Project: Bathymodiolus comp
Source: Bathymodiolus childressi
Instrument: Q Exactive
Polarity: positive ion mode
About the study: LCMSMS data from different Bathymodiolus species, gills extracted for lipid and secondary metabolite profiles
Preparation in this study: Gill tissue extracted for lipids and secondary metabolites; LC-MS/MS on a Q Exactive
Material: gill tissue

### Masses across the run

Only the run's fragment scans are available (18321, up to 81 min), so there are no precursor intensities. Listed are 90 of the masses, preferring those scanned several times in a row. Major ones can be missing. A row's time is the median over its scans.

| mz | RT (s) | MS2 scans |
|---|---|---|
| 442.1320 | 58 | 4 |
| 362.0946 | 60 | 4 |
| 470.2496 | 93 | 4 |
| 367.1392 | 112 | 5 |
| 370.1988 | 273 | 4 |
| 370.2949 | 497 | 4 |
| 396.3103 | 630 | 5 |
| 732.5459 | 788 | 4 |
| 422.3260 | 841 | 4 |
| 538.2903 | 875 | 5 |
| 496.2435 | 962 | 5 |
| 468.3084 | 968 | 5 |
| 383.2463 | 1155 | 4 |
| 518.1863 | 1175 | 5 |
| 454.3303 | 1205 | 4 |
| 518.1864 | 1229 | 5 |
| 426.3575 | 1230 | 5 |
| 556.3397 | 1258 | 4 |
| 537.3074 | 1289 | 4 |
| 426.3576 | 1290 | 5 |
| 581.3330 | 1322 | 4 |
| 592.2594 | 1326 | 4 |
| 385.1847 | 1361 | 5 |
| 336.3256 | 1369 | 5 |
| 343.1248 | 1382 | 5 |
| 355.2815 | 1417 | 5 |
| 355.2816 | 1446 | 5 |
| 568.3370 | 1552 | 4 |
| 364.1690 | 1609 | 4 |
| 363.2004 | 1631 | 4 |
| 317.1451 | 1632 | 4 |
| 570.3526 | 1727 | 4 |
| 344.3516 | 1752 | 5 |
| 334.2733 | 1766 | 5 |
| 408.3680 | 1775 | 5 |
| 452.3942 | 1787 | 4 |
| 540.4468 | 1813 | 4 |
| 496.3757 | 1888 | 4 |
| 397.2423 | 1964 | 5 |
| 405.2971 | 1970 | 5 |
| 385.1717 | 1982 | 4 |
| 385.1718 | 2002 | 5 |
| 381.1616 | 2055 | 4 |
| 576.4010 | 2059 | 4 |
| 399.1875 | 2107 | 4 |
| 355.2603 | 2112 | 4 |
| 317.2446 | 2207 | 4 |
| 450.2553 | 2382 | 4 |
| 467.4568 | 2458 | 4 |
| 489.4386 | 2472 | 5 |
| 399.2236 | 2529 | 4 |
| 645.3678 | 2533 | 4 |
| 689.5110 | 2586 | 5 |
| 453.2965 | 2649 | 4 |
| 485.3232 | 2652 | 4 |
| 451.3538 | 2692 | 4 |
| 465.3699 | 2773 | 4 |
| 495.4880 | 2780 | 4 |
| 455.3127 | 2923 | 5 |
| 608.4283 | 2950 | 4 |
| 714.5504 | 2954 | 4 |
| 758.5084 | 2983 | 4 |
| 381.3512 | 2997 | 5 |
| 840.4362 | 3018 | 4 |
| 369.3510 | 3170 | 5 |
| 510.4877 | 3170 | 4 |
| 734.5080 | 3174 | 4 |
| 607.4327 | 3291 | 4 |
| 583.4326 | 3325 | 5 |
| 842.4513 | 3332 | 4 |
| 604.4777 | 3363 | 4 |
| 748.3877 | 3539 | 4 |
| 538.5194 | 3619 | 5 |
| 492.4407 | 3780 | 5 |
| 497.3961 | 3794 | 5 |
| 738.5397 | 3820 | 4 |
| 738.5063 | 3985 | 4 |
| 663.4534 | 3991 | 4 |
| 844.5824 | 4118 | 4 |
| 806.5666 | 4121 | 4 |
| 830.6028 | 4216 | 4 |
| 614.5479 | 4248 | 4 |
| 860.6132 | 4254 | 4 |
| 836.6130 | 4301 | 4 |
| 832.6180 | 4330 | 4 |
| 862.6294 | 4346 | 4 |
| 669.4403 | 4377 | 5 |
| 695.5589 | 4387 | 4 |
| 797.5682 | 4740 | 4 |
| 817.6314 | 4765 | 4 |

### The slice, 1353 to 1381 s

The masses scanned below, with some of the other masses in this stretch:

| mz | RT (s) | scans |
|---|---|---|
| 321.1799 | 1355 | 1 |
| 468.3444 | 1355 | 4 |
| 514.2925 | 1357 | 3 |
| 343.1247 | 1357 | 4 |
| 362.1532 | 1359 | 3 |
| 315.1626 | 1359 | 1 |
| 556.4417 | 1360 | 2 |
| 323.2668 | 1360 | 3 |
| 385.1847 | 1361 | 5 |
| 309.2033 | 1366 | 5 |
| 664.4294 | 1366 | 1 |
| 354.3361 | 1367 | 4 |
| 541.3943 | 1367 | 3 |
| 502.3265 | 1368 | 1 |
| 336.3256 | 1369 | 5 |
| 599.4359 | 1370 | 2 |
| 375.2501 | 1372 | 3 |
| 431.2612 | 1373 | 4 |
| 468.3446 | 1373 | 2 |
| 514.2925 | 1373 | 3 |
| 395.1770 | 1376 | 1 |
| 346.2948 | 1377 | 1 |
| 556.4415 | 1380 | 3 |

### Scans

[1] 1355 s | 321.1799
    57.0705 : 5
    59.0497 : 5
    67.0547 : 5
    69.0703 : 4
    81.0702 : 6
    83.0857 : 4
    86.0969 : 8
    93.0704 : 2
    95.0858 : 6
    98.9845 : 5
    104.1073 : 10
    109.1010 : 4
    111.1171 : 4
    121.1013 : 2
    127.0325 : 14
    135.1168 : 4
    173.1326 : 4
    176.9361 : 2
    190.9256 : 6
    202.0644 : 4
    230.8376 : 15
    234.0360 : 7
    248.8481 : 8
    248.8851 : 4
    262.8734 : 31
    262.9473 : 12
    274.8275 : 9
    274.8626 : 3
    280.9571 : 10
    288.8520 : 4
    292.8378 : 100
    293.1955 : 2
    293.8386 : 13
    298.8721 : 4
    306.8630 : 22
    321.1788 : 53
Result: By mass alone: 104.1073 C5H14NO+, 95.0858 C7H11+, 86.0969 C5H12N+, 81.0702 C6H9+, 67.0547 C5H7+, 57.0705 C4H9+. No confident formula. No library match.

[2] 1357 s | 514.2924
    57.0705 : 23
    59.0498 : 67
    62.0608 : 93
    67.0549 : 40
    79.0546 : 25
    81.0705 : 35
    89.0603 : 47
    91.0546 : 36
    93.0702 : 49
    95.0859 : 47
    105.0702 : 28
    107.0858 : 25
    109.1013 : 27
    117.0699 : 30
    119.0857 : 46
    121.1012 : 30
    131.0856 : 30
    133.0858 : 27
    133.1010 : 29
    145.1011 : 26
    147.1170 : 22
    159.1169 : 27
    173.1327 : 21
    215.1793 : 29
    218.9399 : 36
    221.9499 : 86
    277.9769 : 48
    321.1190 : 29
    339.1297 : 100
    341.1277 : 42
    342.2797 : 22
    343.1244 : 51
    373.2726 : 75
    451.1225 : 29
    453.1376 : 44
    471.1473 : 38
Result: lysophosphatidylethanolamine; LPE 21:5; C26H44NO7P; [M+H]+.
Fragment ions:
- 57.0705: C4H9+
- 59.0498: C3H7O+
- 62.0608: C2H8NO+
- 67.0549: C5H7+
- 79.0546: C6H7+
- 81.0705: C6H9+
- 91.0546: C7H7+
- 93.0702: C7H9+
- 95.0859: C7H11+
- 105.0702: C8H9+
- 107.0858: C8H11+
- 109.1013: C8H13+
- 117.0699: C9H9+
- 119.0857: C9H11+
- 121.1012: C9H13+
- 131.0856: C10H11+
- 133.1010: C10H13+
- 145.1011: C11H13+
- 147.1170: C11H15+
- 159.1169: C12H15+
- 173.1327: C13H17+
- 215.1793: C16H23+
- 342.2797: C23H36NO+

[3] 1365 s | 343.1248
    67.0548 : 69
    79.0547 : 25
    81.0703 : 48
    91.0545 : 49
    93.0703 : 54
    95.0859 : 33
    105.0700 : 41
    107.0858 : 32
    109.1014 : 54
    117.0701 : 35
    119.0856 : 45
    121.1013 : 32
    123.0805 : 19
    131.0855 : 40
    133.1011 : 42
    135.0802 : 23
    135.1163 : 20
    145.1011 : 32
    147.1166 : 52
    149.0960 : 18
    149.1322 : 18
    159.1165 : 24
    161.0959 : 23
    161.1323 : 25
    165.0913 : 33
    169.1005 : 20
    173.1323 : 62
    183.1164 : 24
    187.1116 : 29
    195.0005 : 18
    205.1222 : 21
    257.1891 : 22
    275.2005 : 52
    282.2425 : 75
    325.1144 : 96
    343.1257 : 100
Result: Neutral losses: H2O to 325.1144. By mass alone: 145.1011 C11H13+, 133.1011 C10H13+, 131.0855 C10H11+, 123.0805 C8H11O+, 121.1013 C9H13+, 119.0856 C9H11+, 117.0701 C9H9+, 109.1014 C8H13+, 107.0858 C8H11+, 105.0700 C8H9+, 95.0859 C7H11+, 93.0703 C7H9+, 91.0545 C7H7+, 81.0703 C6H9+, 79.0547 C6H7+, 67.0548 C5H7+. Commonly read as 91.0545 (benzyl or tropylium), though other structures fit. No confident formula. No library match.

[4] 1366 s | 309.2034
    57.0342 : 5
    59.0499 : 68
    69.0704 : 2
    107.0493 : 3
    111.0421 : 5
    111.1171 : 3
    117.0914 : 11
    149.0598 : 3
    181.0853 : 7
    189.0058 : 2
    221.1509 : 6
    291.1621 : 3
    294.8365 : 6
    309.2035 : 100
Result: Tentatively 2,2,4-Trimethyl-1,3-pentadienol diisobutyrate, CC(C)C(=O)OCC(C)(C)C(OC(=O)C(C)C)C(C)C (C16H30O4, [M+Na]+). Confidence 0.52.
Fragment ions:
- 57.0342: C3H5O+
- 59.0499: C3H7O+
- 107.0493: C7H7O+
- 111.0421: C4H8NaO2+
- 111.1171: C8H15+
- 117.0914: C6H13O2+
- 221.1509: C12H22NaO2+ (C4H8O2 lost)
- 309.2035: C16H30NaO4+ (precursor)
Structure candidates for C16H30O4 [M+Na]+, most likely first:
- 2,2,4-Trimethyl-1,3-pentadienol diisobutyrate, CC(C)C(=O)OCC(C)(C)C(OC(=O)C(C)C)C(C)C (0.52)
- none of these (0.48)

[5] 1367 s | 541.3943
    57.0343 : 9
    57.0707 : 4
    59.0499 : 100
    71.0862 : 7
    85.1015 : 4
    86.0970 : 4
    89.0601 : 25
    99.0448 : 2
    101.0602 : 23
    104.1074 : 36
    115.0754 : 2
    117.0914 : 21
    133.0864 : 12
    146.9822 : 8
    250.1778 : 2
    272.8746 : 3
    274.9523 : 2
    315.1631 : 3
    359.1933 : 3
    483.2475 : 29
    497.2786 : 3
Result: Likely PPG (9), CC(O)COC(C)COC(C)COC(C)COC(C)COC(C)COC(C)COC(C)COC(C)CO or a close isomer (C27H56O10, [M+H]+). Confidence 0.77. Likely class: Organooxygen compounds.
Fragment ions:
- 57.0343: C3H5O+
- 57.0707: C4H9+
- 59.0499: C3H7O+
- 71.0862: C5H11+
- 85.1015: C6H13+
- 89.0601: C4H9O2+
- 101.0602: C5H9O2+
- 117.0914: C6H13O2+
- 133.0864: C6H13O3+
Structure candidates for C27H56O10 [M+H]+, most likely first:
- PPG (9), CC(O)COC(C)COC(C)COC(C)COC(C)COC(C)COC(C)COC(C)COC(C)CO (0.37)
- none of these (0.63)

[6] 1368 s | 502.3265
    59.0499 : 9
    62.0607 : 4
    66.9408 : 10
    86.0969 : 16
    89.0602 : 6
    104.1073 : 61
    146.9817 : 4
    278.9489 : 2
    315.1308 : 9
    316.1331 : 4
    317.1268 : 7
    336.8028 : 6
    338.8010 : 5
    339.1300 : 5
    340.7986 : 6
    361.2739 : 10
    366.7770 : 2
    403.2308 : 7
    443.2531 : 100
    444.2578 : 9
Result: Likely formula C24H50NO6P ([M+Na]+, ion C24H50NNaO6P+). Confidence 0.93. Likely class: Glycerophospholipids.
Fragment ions:
- 59.0499: C3H7O+
- 86.0969: C5H12N+
- 104.1073: C5H14NO+
- 146.9817: C2H5NaO4P+
- 361.2739: C23H37O3+
- 443.2531: C21H41NaO6P+ (C3H9N lost)

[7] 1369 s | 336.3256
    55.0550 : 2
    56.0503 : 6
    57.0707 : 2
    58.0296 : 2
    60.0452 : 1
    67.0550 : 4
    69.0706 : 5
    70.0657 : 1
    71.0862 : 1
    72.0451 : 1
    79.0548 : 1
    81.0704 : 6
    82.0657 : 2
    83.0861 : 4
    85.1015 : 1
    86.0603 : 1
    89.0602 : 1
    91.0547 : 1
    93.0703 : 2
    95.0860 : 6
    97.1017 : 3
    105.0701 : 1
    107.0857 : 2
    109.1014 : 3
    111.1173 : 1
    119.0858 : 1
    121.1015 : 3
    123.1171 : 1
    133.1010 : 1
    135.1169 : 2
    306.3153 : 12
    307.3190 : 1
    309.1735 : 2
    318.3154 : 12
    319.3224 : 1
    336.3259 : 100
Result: A weak lead: SPB 22:2;O2, C22H43NO2, [M+H-H2O]+. Confidence 0.53.
Fragment ions:
- 55.0550: C4H7+
- 56.0503: C3H6N+
- 57.0707: C4H9+
- 58.0296: C2H4NO+
- 60.0452: C2H6NO+
- 67.0550: C5H7+
- 69.0706: C5H9+
- 70.0657: C4H8N+
- 71.0862: C5H11+
- 72.0451: C3H6NO+
- 79.0548: C6H7+
- 81.0704: C6H9+
- 82.0657: C5H8N+
- 83.0861: C6H11+
- 85.1015: C6H13+
- 86.0603: C4H8NO+
- 91.0547: C7H7+
- 93.0703: C7H9+
- 95.0860: C7H11+
- 97.1017: C7H13+
- 105.0701: C8H9+
- 107.0857: C8H11+
- 109.1014: C8H13+
- 111.1173: C8H15+
- 119.0858: C9H11+
- 121.1015: C9H13+
- 123.1171: C9H15+
- 133.1010: C10H13+
- 135.1169: C10H15+
- 306.3153: C21H40N+ (CH2O lost)
- 318.3154: C22H40N+ (H2O lost)
- 336.3259: C22H42NO+ (precursor)

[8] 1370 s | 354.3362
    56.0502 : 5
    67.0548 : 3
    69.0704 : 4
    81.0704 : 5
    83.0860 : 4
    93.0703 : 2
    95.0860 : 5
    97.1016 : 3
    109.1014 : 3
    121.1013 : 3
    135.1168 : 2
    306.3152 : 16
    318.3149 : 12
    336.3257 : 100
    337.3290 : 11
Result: Ion formula C22H44NO2+; adduct and structure open.

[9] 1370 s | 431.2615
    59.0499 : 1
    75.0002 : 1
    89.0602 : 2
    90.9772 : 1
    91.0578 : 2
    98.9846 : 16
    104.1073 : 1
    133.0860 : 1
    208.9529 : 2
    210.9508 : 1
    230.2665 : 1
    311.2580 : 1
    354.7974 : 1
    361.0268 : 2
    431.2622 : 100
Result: Likely formula C20H40O8 ([M+Na]+, ion C20H40NaO8+). This ion alone may not settle the call. Confidence 0.75.
Fragment ions:
- 59.0499: C3H7O+
- 89.0602: C4H9O2+
- 431.2622: C20H40NaO8+ (precursor)

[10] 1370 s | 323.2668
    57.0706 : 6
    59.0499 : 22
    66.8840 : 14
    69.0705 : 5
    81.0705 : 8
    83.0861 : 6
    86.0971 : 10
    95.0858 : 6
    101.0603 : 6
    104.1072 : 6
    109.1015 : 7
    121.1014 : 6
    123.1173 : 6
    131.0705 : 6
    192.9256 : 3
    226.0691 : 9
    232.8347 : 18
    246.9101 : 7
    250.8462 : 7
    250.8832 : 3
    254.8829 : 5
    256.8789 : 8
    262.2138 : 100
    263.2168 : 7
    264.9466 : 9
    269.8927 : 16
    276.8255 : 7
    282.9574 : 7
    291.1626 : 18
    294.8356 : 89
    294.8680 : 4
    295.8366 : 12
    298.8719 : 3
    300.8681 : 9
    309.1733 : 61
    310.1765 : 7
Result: By mass alone: 123.1173 C9H15+, 121.1014 C9H13+, 109.1015 C8H13+, 104.1072 C5H14NO+, 101.0603 C5H9O2+, 95.0858 C7H11+, 86.0971 C5H12N+, 83.0861 C6H11+, 81.0705 C6H9+, 69.0705 C5H9+, 59.0499 C3H7O+, 57.0706 C4H9+. No confident formula. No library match.

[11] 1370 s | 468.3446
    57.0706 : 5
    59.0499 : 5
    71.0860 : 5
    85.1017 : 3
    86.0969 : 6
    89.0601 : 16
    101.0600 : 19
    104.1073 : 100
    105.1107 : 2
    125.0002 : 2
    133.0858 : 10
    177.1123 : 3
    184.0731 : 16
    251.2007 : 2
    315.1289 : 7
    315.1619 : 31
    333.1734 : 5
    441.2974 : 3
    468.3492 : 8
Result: Probably LPC O-15:0, C23H50NO6P, as [M+H]+. Confidence 0.84.
Fragment ions:
- 57.0706: C4H9+
- 59.0499: C3H7O+
- 71.0860: C5H11+
- 86.0969: C5H12N+
- 101.0600: C5H9O2+
- 104.1073: C5H14NO+
- 184.0731: C5H15NO4P+
- 468.3492: C23H51NO6P+ (precursor)

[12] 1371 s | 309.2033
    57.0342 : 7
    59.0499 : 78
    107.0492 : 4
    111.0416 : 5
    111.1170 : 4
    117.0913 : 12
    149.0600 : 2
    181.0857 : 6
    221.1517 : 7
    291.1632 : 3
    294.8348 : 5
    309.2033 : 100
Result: Tentatively 2,2,4-Trimethyl-1,3-pentadienol diisobutyrate, CC(C)C(=O)OCC(C)(C)C(OC(=O)C(C)C)C(C)C (C16H30O4, [M+Na]+). Confidence 0.52.
Fragment ions:
- 57.0342: C3H5O+
- 59.0499: C3H7O+
- 107.0492: C7H7O+
- 111.0416: C4H8NaO2+
- 111.1170: C8H15+
- 117.0913: C6H13O2+
- 221.1517: C12H22NaO2+ (C4H8O2 lost)
- 309.2033: C16H30NaO4+ (precursor)
Structure candidates for C16H30O4 [M+Na]+, most likely first:
- 2,2,4-Trimethyl-1,3-pentadienol diisobutyrate, CC(C)C(=O)OCC(C)(C)C(OC(=O)C(C)C)C(C)C (0.52)
- none of these (0.48)

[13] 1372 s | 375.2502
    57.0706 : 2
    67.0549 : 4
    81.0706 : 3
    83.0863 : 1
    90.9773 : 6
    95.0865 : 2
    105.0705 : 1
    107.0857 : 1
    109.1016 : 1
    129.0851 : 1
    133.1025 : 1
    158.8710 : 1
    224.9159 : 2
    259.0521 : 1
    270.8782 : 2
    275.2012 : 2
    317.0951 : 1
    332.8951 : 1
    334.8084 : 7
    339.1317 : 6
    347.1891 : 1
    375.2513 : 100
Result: Best ion formula, uncertain: C21H36NaO4+. This ion alone may not settle the call.

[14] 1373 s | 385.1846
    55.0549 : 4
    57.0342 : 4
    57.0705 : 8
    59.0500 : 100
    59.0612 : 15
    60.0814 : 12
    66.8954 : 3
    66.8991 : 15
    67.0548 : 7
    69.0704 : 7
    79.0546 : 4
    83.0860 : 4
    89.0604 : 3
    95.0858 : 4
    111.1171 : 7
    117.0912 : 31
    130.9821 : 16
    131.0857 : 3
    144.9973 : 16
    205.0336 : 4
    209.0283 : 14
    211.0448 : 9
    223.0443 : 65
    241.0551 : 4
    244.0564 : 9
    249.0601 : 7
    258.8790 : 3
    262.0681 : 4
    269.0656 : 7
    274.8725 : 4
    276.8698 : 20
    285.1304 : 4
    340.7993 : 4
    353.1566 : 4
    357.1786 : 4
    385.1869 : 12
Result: By mass alone: 117.0912 C6H13O2+, 111.1171 C8H15+, 69.0704 C5H9+, 67.0548 C5H7+, 60.0814 C3H10N+, 57.0705 C4H9+. No confident formula. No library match.

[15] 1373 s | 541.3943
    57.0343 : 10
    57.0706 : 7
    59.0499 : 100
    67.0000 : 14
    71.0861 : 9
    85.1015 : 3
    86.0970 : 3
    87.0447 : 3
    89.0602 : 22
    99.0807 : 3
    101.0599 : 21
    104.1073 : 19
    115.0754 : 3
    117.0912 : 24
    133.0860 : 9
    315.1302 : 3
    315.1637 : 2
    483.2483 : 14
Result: Likely PPG (9), CC(O)COC(C)COC(C)COC(C)COC(C)COC(C)COC(C)COC(C)COC(C)CO or a close isomer (C27H56O10, [M+H]+). Confidence 0.75.
Fragment ions:
- 57.0343: C3H5O+
- 57.0706: C4H9+
- 59.0499: C3H7O+
- 71.0861: C5H11+
- 89.0602: C4H9O2+
- 101.0599: C5H9O2+
- 117.0912: C6H13O2+
- 133.0860: C6H13O3+
Structure candidates for C27H56O10 [M+H]+, most likely first:
- PPG (9), CC(O)COC(C)COC(C)COC(C)COC(C)COC(C)COC(C)COC(C)COC(C)CO (0.35)
- none of these (0.65)

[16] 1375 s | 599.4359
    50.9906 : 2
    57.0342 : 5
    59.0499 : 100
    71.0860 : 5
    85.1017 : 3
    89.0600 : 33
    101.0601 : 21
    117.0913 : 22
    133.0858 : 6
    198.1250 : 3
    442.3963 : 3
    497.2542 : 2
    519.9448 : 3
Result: Tentatively CC(O)COC(C)COC(C)COC(C)COC(C)COCC(C)OCC(C)OCC(C)OCC(C)OCC(C)O or a related isomer (C30H62O11, [M+H]+). Confidence 0.52. Likely class: Organooxygen compounds.
Fragment ions:
- 57.0342: C3H5O+
- 59.0499: C3H7O+
- 71.0860: C5H11+
- 89.0600: C4H9O2+
- 101.0601: C5H9O2+
- 117.0913: C6H13O2+
- 133.0858: C6H13O3+

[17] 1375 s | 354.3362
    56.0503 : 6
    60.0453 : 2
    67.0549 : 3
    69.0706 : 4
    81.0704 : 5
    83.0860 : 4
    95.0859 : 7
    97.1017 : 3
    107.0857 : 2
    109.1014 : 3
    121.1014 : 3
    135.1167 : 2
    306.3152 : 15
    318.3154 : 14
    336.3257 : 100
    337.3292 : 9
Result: Likely formula C22H43NO2 ([M+H]+, ion C22H44NO2+).

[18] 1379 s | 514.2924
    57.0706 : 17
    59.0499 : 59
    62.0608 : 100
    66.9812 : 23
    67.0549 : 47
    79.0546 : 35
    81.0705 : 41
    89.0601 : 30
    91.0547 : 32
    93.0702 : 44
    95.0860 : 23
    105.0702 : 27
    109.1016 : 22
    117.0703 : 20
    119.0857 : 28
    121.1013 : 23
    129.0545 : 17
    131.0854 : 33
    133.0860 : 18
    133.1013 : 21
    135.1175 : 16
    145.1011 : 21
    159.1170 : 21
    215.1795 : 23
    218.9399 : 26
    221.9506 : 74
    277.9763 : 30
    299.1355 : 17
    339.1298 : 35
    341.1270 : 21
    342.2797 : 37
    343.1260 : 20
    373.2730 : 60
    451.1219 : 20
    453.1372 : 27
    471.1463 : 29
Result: [M+H]+ of LPE 21:5, C26H44NO7P (rule-based lipid annotation).
Fragment ions:
- 57.0706: C4H9+
- 59.0499: C3H7O+
- 62.0608: C2H8NO+
- 67.0549: C5H7+
- 79.0546: C6H7+
- 81.0705: C6H9+
- 91.0547: C7H7+
- 93.0702: C7H9+
- 95.0860: C7H11+
- 105.0702: C8H9+
- 109.1016: C8H13+
- 117.0703: C9H9+
- 119.0857: C9H11+
- 121.1013: C9H13+
- 129.0545: C6H9O3+
- 131.0854: C10H11+
- 133.1013: C10H13+
- 135.1175: C10H15+
- 145.1011: C11H13+
- 159.1170: C12H15+
- 215.1795: C16H23+
- 342.2797: C23H36NO+

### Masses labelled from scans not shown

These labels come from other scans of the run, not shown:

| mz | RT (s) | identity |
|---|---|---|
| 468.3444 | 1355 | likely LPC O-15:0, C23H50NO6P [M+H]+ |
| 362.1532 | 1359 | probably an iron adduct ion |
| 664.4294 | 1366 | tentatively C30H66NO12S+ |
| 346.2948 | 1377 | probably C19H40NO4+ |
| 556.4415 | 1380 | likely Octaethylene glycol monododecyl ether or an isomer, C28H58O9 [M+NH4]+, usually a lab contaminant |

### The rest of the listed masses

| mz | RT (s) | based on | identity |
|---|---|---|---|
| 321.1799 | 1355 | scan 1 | unlabelled |
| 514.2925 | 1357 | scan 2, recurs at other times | LPE 21:5, C26H44NO7P [M+H]+ (perhaps background, or a peak's tail) |
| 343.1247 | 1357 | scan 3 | unlabelled |
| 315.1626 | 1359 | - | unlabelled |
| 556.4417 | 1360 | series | probably a PEG-type polymer or detergent, in a series with steps of C2H4O |
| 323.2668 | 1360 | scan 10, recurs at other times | unlabelled (perhaps background, or a peak's tail) |
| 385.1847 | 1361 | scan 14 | unlabelled |
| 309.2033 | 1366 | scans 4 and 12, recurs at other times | tentatively 2,2,4-Trimethyl-1,3-pentadienol diisobutyrate, C16H30O4 [M+Na]+, usually a lab contaminant (perhaps background, or a peak's tail) |
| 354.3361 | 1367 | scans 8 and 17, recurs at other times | probably C22H43NO2 [M+H]+ (perhaps background, or a peak's tail) |
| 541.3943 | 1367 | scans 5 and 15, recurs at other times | likely PPG (9) or an isomer, C27H56O10 [M+H]+, usually a lab contaminant (perhaps background, or a peak's tail) |
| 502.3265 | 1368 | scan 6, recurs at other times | probably C24H50NO6P [M+Na]+ (perhaps background, or a peak's tail) |
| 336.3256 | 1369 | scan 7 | tentatively SPB 22:2;O2, C22H43NO2 [M+H-H2O]+ |
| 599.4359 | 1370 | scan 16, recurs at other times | tentatively CC(O)COC(C)COC(C)COC(C)COC(C)COCC(C)OCC(C)OCC(C)OCC(C)OCC(C)O or an isomer, C30H62O11 [M+H]+, usually a lab contaminant (perhaps background, or a peak's tail) |
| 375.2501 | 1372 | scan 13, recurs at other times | tentatively C21H36NaO4+ (perhaps background, or a peak's tail) |
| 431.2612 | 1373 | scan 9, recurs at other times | probably C20H40O8 [M+Na]+ (perhaps background, or a peak's tail) |
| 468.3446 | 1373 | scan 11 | likely LPC O-15:0, C23H50NO6P [M+H]+ |
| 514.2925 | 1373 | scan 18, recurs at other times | LPE 21:5, C26H44NO7P [M+H]+ (perhaps background, or a peak's tail) |
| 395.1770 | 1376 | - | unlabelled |